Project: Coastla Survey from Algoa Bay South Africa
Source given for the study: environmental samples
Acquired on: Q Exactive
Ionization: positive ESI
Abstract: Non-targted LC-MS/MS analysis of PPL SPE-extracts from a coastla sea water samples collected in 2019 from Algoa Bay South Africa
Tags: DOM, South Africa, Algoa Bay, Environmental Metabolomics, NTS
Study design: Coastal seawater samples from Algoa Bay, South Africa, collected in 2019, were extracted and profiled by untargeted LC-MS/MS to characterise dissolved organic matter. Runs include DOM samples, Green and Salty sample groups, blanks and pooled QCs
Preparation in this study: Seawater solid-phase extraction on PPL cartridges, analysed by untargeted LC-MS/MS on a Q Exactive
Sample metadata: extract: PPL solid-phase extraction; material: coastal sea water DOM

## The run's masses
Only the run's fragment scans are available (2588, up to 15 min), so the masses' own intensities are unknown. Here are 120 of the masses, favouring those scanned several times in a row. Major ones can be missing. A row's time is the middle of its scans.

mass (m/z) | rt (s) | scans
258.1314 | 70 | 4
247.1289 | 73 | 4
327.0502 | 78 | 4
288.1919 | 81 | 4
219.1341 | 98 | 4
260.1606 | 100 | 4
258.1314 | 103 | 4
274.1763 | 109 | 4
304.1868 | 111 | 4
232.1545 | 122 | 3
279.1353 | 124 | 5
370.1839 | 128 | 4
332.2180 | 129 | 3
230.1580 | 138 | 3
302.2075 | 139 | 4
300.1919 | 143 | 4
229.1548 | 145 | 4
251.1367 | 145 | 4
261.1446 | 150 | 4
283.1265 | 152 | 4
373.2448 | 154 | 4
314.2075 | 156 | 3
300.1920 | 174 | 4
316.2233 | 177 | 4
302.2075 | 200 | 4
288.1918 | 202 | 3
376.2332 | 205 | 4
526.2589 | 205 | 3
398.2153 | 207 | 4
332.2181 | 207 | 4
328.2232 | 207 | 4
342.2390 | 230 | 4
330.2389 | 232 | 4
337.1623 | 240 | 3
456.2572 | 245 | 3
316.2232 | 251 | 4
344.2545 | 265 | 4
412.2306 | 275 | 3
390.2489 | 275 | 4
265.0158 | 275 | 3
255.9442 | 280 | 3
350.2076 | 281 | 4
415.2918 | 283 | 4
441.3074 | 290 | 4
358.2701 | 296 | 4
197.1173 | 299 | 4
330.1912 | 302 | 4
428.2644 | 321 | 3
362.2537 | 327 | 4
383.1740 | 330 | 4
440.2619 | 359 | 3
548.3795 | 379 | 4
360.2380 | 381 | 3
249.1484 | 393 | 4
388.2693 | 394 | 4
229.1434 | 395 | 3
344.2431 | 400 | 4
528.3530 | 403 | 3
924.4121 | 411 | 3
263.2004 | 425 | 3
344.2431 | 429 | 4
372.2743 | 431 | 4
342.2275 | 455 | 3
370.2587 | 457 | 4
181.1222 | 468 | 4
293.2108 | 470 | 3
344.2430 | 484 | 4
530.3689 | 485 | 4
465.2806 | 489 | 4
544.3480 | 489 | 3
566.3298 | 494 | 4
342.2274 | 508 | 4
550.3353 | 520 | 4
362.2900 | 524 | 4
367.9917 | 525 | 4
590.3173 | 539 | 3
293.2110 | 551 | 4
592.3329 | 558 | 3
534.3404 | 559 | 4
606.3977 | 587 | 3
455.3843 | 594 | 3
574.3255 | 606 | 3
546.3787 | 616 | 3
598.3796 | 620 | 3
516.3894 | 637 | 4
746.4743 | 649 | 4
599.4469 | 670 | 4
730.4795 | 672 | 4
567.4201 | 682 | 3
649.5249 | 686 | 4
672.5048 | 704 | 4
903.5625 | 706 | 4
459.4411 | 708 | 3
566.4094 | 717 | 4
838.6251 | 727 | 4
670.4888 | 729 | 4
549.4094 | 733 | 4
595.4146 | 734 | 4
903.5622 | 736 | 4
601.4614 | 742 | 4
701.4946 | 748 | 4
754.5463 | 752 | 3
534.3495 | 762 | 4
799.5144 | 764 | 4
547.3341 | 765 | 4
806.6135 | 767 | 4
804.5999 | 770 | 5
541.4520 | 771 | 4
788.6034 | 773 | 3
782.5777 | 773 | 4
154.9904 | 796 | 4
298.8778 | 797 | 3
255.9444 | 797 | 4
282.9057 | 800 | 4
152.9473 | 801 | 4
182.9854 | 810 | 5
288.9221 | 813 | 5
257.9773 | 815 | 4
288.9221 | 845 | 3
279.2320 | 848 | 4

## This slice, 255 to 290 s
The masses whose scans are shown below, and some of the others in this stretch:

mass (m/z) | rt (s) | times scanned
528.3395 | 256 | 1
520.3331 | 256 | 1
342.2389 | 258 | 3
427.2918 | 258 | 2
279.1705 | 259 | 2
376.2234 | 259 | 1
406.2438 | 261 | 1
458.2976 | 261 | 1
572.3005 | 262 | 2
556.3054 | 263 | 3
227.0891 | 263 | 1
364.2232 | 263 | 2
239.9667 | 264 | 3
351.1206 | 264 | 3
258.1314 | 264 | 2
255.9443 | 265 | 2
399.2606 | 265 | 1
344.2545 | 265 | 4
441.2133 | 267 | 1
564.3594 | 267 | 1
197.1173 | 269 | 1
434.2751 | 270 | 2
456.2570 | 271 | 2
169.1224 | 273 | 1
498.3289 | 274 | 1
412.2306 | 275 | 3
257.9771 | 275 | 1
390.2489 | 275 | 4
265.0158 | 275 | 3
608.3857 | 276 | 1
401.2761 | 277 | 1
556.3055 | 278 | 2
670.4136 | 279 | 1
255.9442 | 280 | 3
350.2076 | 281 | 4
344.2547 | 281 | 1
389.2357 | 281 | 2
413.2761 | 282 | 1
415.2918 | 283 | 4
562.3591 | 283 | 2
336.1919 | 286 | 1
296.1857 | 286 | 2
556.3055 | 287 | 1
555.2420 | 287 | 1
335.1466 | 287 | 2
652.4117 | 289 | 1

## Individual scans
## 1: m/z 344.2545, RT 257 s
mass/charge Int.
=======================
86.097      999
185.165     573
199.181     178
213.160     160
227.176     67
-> Tentatively Val-Leu-Ile, CCC(C)C(NC(=O)C(CC(C)C)NC(=O)C(N)C(C)C)C(=O)O or a related isomer (C17H33N3O4, [M+H]+). Confidence 0.51. Likely class: Polypeptides.
Fragment ions:
  86.097 = C5H12N+
  185.165 = C10H21N2O+ (loss of C7H13NO3)
  199.181 = C11H23N2O+ (loss of C6H11NO3)
  213.160 = C11H21N2O2+ (loss of C6H13NO2)
  227.176 = C12H23N2O2+ (loss of C5H11NO2)

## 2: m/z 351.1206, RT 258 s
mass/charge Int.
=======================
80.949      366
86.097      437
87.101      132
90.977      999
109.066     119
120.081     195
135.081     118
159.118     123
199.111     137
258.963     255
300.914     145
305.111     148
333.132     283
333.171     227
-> Ion formula probably C20H16N4NaO+. This ion alone may not settle the call.

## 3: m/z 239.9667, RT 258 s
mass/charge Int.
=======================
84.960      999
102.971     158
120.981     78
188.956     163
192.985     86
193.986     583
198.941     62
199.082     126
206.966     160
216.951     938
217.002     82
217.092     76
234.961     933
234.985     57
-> Likely inorganic or metal-containing ion. Confidence 0.80.

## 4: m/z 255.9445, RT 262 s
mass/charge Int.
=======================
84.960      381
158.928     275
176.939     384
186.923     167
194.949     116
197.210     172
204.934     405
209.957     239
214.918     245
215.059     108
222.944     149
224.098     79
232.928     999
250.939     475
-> Likely inorganic or metal-containing ion. Confidence 0.80.

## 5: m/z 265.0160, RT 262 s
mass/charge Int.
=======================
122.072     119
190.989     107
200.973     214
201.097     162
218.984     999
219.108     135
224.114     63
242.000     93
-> Likely metal adduct ion. Confidence 0.66.

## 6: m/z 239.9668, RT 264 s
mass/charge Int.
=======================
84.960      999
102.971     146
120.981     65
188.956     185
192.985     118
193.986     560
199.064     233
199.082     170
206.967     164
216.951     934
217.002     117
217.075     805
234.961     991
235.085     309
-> Likely inorganic or metal-containing ion. Confidence 0.80.

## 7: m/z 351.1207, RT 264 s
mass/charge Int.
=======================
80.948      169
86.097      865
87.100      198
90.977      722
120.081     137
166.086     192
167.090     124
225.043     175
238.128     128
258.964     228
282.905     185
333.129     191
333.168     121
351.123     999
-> Ion formula probably C20H16N4NaO+. This ion alone may not settle the call.

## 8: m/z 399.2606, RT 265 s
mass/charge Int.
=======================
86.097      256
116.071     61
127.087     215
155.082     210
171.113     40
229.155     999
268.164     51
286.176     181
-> Level 3: related to the [M+H]+ ion of diprotin A, CCC(C)C(N)C(=O)N1CCCC1C(=O)NC(C(=O)O)C(C)CC, with +C2H3NO (+57.0215 Da). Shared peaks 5, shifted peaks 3. Formula C19H34N4O5, [M+H]+. The formula is firmer than the structure.
Fragment ions:
  86.097 = C5H12N+
  116.071 = C5H10NO2+
  127.087 = C6H11N2O+
  155.082 = C7H11N2O2+
  229.155 = C11H21N2O3+ (loss of C8H14N2O2)
  286.176 = C13H24N3O4+ (loss of C6H11NO)

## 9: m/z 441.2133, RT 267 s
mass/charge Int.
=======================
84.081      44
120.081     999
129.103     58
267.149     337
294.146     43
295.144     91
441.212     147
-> Ion C23H29N4O5+, likely [M+H]+ of C23H28N4O5; structure open. Confidence 1.00. Likely class: Polypeptides.
Chance of each structure for C23H28N4O5 [M+H]+:
  CC(NC(=O)CNC(=O)C(Cc1ccccc1)NC(=O)C(N)Cc1ccccc1)C(=O)O (in silico) 0.24
  something else 0.76
Fragment ions:
  84.081 = C5H10N+
  120.081 = C8H10N+
  129.103 = C6H13N2O+
  267.149 = C17H19N2O+ (loss of C6H10N2O4)
  294.146 = C14H20N3O4+ (loss of C9H9NO)
  295.144 = C18H19N2O2+ (loss of C5H10N2O3)
  441.212 = precursor

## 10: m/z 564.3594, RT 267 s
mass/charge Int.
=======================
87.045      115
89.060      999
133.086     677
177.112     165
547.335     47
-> [M+NH4]+ of dodecaethylene glycol (C24H50O13); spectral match. OCCOCCOCCOCCOCCOCCOCCOCCOCCOCCOCCOCCO.
Fragment ions:
  87.045 = C4H7O2+
  89.060 = C4H9O2+
  133.086 = C6H13O3+
  177.112 = C8H17O4+
  547.335 = C24H51O13+ (loss of NH3)

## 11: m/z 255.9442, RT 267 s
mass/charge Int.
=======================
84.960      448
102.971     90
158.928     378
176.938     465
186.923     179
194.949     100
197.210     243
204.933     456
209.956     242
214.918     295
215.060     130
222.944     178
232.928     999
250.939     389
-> Likely inorganic or metal-containing ion. Confidence 0.80.

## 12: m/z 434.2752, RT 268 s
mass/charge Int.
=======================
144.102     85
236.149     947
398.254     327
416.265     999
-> Level 4: C21H39NO8 | [M+H]+.
Fragment ions:
  144.102 = C7H14NO2+
  236.149 = C10H22NO5+ (loss of C11H18O3)
  398.254 = C21H36NO6+ (loss of 2 H2O)
  416.265 = C21H38NO7+ (loss of H2O)

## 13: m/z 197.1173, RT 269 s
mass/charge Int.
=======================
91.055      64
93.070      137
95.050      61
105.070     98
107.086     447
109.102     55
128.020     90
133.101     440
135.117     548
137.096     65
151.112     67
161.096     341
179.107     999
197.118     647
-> [M+H]+ of Loliolide (C11H16O3); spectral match. CC1(C)CC(O)CC2(C)OC(=O)C=C12.
Fragment ions:
  91.055 = C7H7+ (loss of C4H10O3)
  93.070 = C7H9+ (loss of C4H8O3)
  95.050 = C6H7O+ (loss of C5H10O2)
  105.070 = C8H9+ (loss of C3H8O3)
  107.086 = C8H11+ (loss of C3H6O3)
  109.102 = C8H13+ (loss of C3H4O3)
  133.101 = C10H13+ (loss of CH2O2 + H2O)
  135.117 = C10H15+ (loss of CH2O3)
  137.096 = C9H13O+ (loss of C2H4O2)
  151.112 = C10H15O+ (loss of CH2O2)
  161.096 = C11H13O+ (loss of 2 H2O)
  179.107 = C11H15O2+ (loss of H2O)
  197.118 = precursor

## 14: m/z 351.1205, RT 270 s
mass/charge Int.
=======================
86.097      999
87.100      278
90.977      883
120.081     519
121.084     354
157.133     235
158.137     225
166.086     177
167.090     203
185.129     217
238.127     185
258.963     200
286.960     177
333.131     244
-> By mass alone: 157.133 C8H17N2O+, 120.081 C8H10N+, 86.097 C5H12N+. Often a marker: 120.081 (phenylalanine immonium), 86.097 (leucine or isoleucine immonium); isomers are possible.

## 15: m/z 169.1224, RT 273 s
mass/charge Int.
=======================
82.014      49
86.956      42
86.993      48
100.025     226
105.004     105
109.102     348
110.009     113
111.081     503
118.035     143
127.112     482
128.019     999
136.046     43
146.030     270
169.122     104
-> Ion C10H17O2+, likely [M+H]+ of C10H16O2; structure open. Much of the strong signal is not assigned to this ion.

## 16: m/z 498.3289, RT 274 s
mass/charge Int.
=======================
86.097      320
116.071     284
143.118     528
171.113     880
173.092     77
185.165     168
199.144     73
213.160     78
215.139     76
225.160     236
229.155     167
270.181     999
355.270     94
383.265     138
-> Ion C24H44N5O6+, likely [M+H]+ of C24H43N5O6; structure open. Confidence 0.97.
Fragment ions:
  86.097 = C5H12N+
  116.071 = C5H10NO2+
  143.118 = C7H15N2O+
  171.113 = C8H15N2O2+
  173.092 = C7H13N2O3+
  185.165 = C10H21N2O+
  199.144 = C10H19N2O2+
  213.160 = C11H21N2O2+
  215.139 = C10H19N2O3+
  225.160 = C12H21N2O2+
  229.155 = C11H21N2O3+
  270.181 = C13H24N3O3+
  355.270 = C18H35N4O3+ (loss of C6H9NO3)
  383.265 = C19H35N4O4+ (loss of C5H9NO2)

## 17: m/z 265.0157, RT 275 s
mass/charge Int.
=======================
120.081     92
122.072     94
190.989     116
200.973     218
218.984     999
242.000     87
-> Likely metal adduct ion. Confidence 0.66.

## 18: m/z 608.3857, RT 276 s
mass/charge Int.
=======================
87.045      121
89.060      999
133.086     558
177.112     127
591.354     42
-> C26H54O14, [M+NH4]+: HO-PEG13-OH or an isomer (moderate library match). O(CCOCCOCCOCCOCCOCCO)CCOCCOCCOCCOCCOCCOCCO.
Fragment ions:
  87.045 = C4H7O2+
  89.060 = C4H9O2+
  133.086 = C6H13O3+
  177.112 = C8H17O4+

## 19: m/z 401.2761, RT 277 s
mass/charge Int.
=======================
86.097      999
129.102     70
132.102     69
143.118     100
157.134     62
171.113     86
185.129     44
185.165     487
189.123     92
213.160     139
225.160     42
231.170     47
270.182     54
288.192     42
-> Ion C19H37N4O5+, likely [M+H]+ of C19H36N4O5; structure open. Confidence 0.97. Likely class: Polypeptides.
Fragment ions:
  86.097 = C5H12N+
  129.102 = C6H13N2O+
  132.102 = C6H14NO2+
  143.118 = C7H15N2O+
  157.134 = C8H17N2O+
  171.113 = C8H15N2O2+
  185.129 = C9H17N2O2+
  185.165 = C10H21N2O+
  189.123 = C8H17N2O3+
  213.160 = C11H21N2O2+ (loss of C8H16N2O3)
  225.160 = C12H21N2O2+ (loss of C7H16N2O3)
  270.182 = C13H24N3O3+ (loss of C6H13NO2)
  288.192 = C13H26N3O4+ (loss of C6H11NO)

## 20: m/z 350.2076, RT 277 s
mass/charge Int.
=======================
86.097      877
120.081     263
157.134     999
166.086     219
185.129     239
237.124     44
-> [M+H]+ of C18H27N3O4; probably Ile-Ala-Phe, CCC(C)C(N)C(=O)NC(C)C(=O)NC(Cc1ccccc1)C(=O)O or a near isomer. Confidence 0.73.
Fragment ions:
  86.097 = C5H12N+
  120.081 = C8H10N+
  157.134 = C8H17N2O+ (loss of C10H11NO3)
  166.086 = C9H12NO2+ (loss of C9H16N2O2)
  185.129 = C9H17N2O2+ (loss of C9H11NO2)
  237.124 = C12H17N2O3+ (loss of C6H11NO)

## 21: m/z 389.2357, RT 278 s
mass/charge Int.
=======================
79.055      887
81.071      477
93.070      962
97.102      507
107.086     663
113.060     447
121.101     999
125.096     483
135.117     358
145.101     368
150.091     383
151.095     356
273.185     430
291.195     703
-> By mass alone: 150.091 C9H12NO+, 145.101 C11H13+, 135.117 C10H15+, 125.096 C8H13O+, 121.101 C9H13+, 113.060 C6H9O2+, 107.086 C8H11+, 97.102 C7H13+, 93.070 C7H9+, 81.071 C6H9+, 79.055 C6H7+.

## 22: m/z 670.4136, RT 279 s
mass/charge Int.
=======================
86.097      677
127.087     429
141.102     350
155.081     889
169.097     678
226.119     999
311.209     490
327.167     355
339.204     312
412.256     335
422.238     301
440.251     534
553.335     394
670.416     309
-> By mass alone: 169.097 C8H13N2O2+, 155.081 C7H11N2O2+, 127.087 C6H11N2O+, 86.097 C5H12N+. Often a marker: 86.097 (leucine or isoleucine immonium); isomers are possible. Tentative formulas, best first: C31H56N7O9+ 0.19.

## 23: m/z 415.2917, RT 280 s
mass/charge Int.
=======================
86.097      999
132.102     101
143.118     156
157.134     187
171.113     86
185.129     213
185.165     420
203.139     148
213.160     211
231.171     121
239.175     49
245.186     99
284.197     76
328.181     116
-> Ion C20H39N4O5+, likely [M+H]+ of C20H38N4O5; structure open. Confidence 0.97.
Fragment ions:
  86.097 = C5H12N+
  132.102 = C6H14NO2+
  143.118 = C7H15N2O+
  157.134 = C8H17N2O+
  171.113 = C8H15N2O2+
  185.129 = C9H17N2O2+
  185.165 = C10H21N2O+
  203.139 = C9H19N2O3+
  213.160 = C11H21N2O2+
  231.171 = C11H23N2O3+ (loss of C9H16N2O2)
  245.186 = C12H25N2O3+ (loss of C8H14N2O2)
  284.197 = C14H26N3O3+ (loss of C6H13NO2)

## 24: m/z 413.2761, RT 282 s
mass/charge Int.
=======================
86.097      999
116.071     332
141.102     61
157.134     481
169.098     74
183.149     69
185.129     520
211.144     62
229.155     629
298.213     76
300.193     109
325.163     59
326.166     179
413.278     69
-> Tentatively CCC(C)C(N)C(=O)NC(CC(C)C)C(=O)NC(C)C(=O)N1CCCC1C(=O)O or a related isomer (C20H36N4O5, [M+H]+). Confidence 0.51.
Fragment ions:
  86.097 = C5H12N+
  116.071 = C5H10NO2+
  141.102 = C7H13N2O+
  157.134 = C8H17N2O+
  169.098 = C8H13N2O2+
  183.149 = C10H19N2O+
  185.129 = C9H17N2O2+
  211.144 = C11H19N2O2+
  229.155 = C11H21N2O3+ (loss of C9H16N2O2)
  298.213 = C15H28N3O3+ (loss of C5H9NO2)
  300.193 = C14H26N3O4+ (loss of C6H11NO)
  413.278 = precursor

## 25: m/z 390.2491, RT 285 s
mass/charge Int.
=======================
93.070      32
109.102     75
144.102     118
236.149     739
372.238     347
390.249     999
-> Formula only (level 4): ion C19H36NO7+; adduct uncertain.
Fragment ions:
  93.070 = C7H9+
  109.102 = C8H13+
  144.102 = C7H14NO2+
  236.149 = C10H22NO5+ (loss of C9H14O2)
  372.238 = C19H34NO6+ (loss of H2O)
  390.249 = precursor

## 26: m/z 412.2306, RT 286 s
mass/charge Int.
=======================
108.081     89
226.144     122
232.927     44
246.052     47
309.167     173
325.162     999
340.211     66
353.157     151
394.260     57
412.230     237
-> Precursor loses C3H9N to 353.157. By mass alone: 108.081 C7H10N+. Tentative formulas, best first: C19H35NNaO7+ 0.12.

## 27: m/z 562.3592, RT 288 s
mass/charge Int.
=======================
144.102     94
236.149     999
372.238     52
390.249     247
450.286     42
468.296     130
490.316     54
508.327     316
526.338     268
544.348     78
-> Ion formula probably C28H52NO10+. Confidence 0.76.
Fragment ions:
  144.102 = C7H14NO2+
  236.149 = C10H22NO5+
  372.238 = C19H34NO6+ (loss of C9H18O4)
  390.249 = C19H36NO7+ (loss of C9H16O3)
  450.286 = C25H40NO6+
  468.296 = C25H42NO7+
  490.316 = C28H44NO6+
  508.327 = C28H46NO7+ (loss of 3 H2O)
  526.338 = C28H48NO8+ (loss of 2 H2O)
  544.348 = C28H50NO9+ (loss of H2O)

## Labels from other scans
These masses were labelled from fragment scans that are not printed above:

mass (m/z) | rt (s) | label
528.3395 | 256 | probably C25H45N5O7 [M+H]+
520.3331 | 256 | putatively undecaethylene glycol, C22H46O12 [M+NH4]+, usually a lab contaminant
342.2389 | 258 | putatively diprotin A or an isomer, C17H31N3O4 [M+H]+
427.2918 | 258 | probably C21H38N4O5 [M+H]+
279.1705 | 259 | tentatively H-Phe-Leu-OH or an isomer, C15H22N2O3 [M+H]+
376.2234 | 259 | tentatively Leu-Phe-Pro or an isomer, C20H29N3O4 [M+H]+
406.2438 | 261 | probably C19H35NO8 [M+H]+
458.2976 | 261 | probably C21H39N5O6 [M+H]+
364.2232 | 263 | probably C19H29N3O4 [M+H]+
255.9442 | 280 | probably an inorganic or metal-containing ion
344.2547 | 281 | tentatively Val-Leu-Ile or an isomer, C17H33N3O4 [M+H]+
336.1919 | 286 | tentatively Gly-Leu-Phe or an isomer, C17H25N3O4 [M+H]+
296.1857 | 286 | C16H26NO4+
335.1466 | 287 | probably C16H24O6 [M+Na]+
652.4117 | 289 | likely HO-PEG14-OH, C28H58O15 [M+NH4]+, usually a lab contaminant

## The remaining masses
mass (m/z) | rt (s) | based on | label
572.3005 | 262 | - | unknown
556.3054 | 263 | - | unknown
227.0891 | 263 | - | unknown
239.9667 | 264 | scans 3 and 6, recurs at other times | probably an inorganic or metal-containing ion (perhaps background, or a peak's tail)
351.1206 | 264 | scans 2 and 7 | tentatively C20H16N4NaO+
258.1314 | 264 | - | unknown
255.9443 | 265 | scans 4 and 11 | probably an inorganic or metal-containing ion
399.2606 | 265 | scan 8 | probably C19H34N4O5 [M+H]+
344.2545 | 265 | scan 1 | tentatively Val-Leu-Ile or an isomer, C17H33N3O4 [M+H]+
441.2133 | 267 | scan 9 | probably C23H28N4O5 [M+H]+
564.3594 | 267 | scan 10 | putatively dodecaethylene glycol, C24H50O13 [M+NH4]+, usually a lab contaminant
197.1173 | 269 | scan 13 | putatively Loliolide, C11H16O3 [M+H]+
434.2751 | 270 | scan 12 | probably C21H39NO8 [M+H]+
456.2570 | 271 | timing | probably [M+Na]+ of the molecule that gives 434.2751 (C21H39NO8)
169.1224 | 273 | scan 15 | probably C10H16O2 [M+H]+ (the spectrum may be mixed)
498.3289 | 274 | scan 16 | probably C24H43N5O6 [M+H]+
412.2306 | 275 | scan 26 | unknown
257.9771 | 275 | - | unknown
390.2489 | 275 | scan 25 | C19H36NO7+
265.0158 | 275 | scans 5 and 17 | probably a metal adduct ion
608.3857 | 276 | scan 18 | tentatively HO-PEG13-OH or an isomer, C26H54O14 [M+NH4]+, usually a lab contaminant
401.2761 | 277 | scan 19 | probably C19H36N4O5 [M+H]+
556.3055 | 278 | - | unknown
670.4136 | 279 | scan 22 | unknown
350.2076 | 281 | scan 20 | likely Ile-Ala-Phe or an isomer, C18H27N3O4 [M+H]+
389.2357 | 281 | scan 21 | unknown
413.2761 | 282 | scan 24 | tentatively CCC(C)C(N)C(=O)NC(CC(C)C)C(=O)NC(C)C(=O)N1CCCC1C(=O)O or an isomer, C20H36N4O5 [M+H]+
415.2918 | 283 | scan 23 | probably C20H38N4O5 [M+H]+
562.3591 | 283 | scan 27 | tentatively C28H52NO10+
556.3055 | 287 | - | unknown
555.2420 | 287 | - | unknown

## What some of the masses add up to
- At 270 s, 2 masses probably come from one molecule, C21H39NO8: 434.2751 [M+H]+ and 456.2570 [M+Na]+.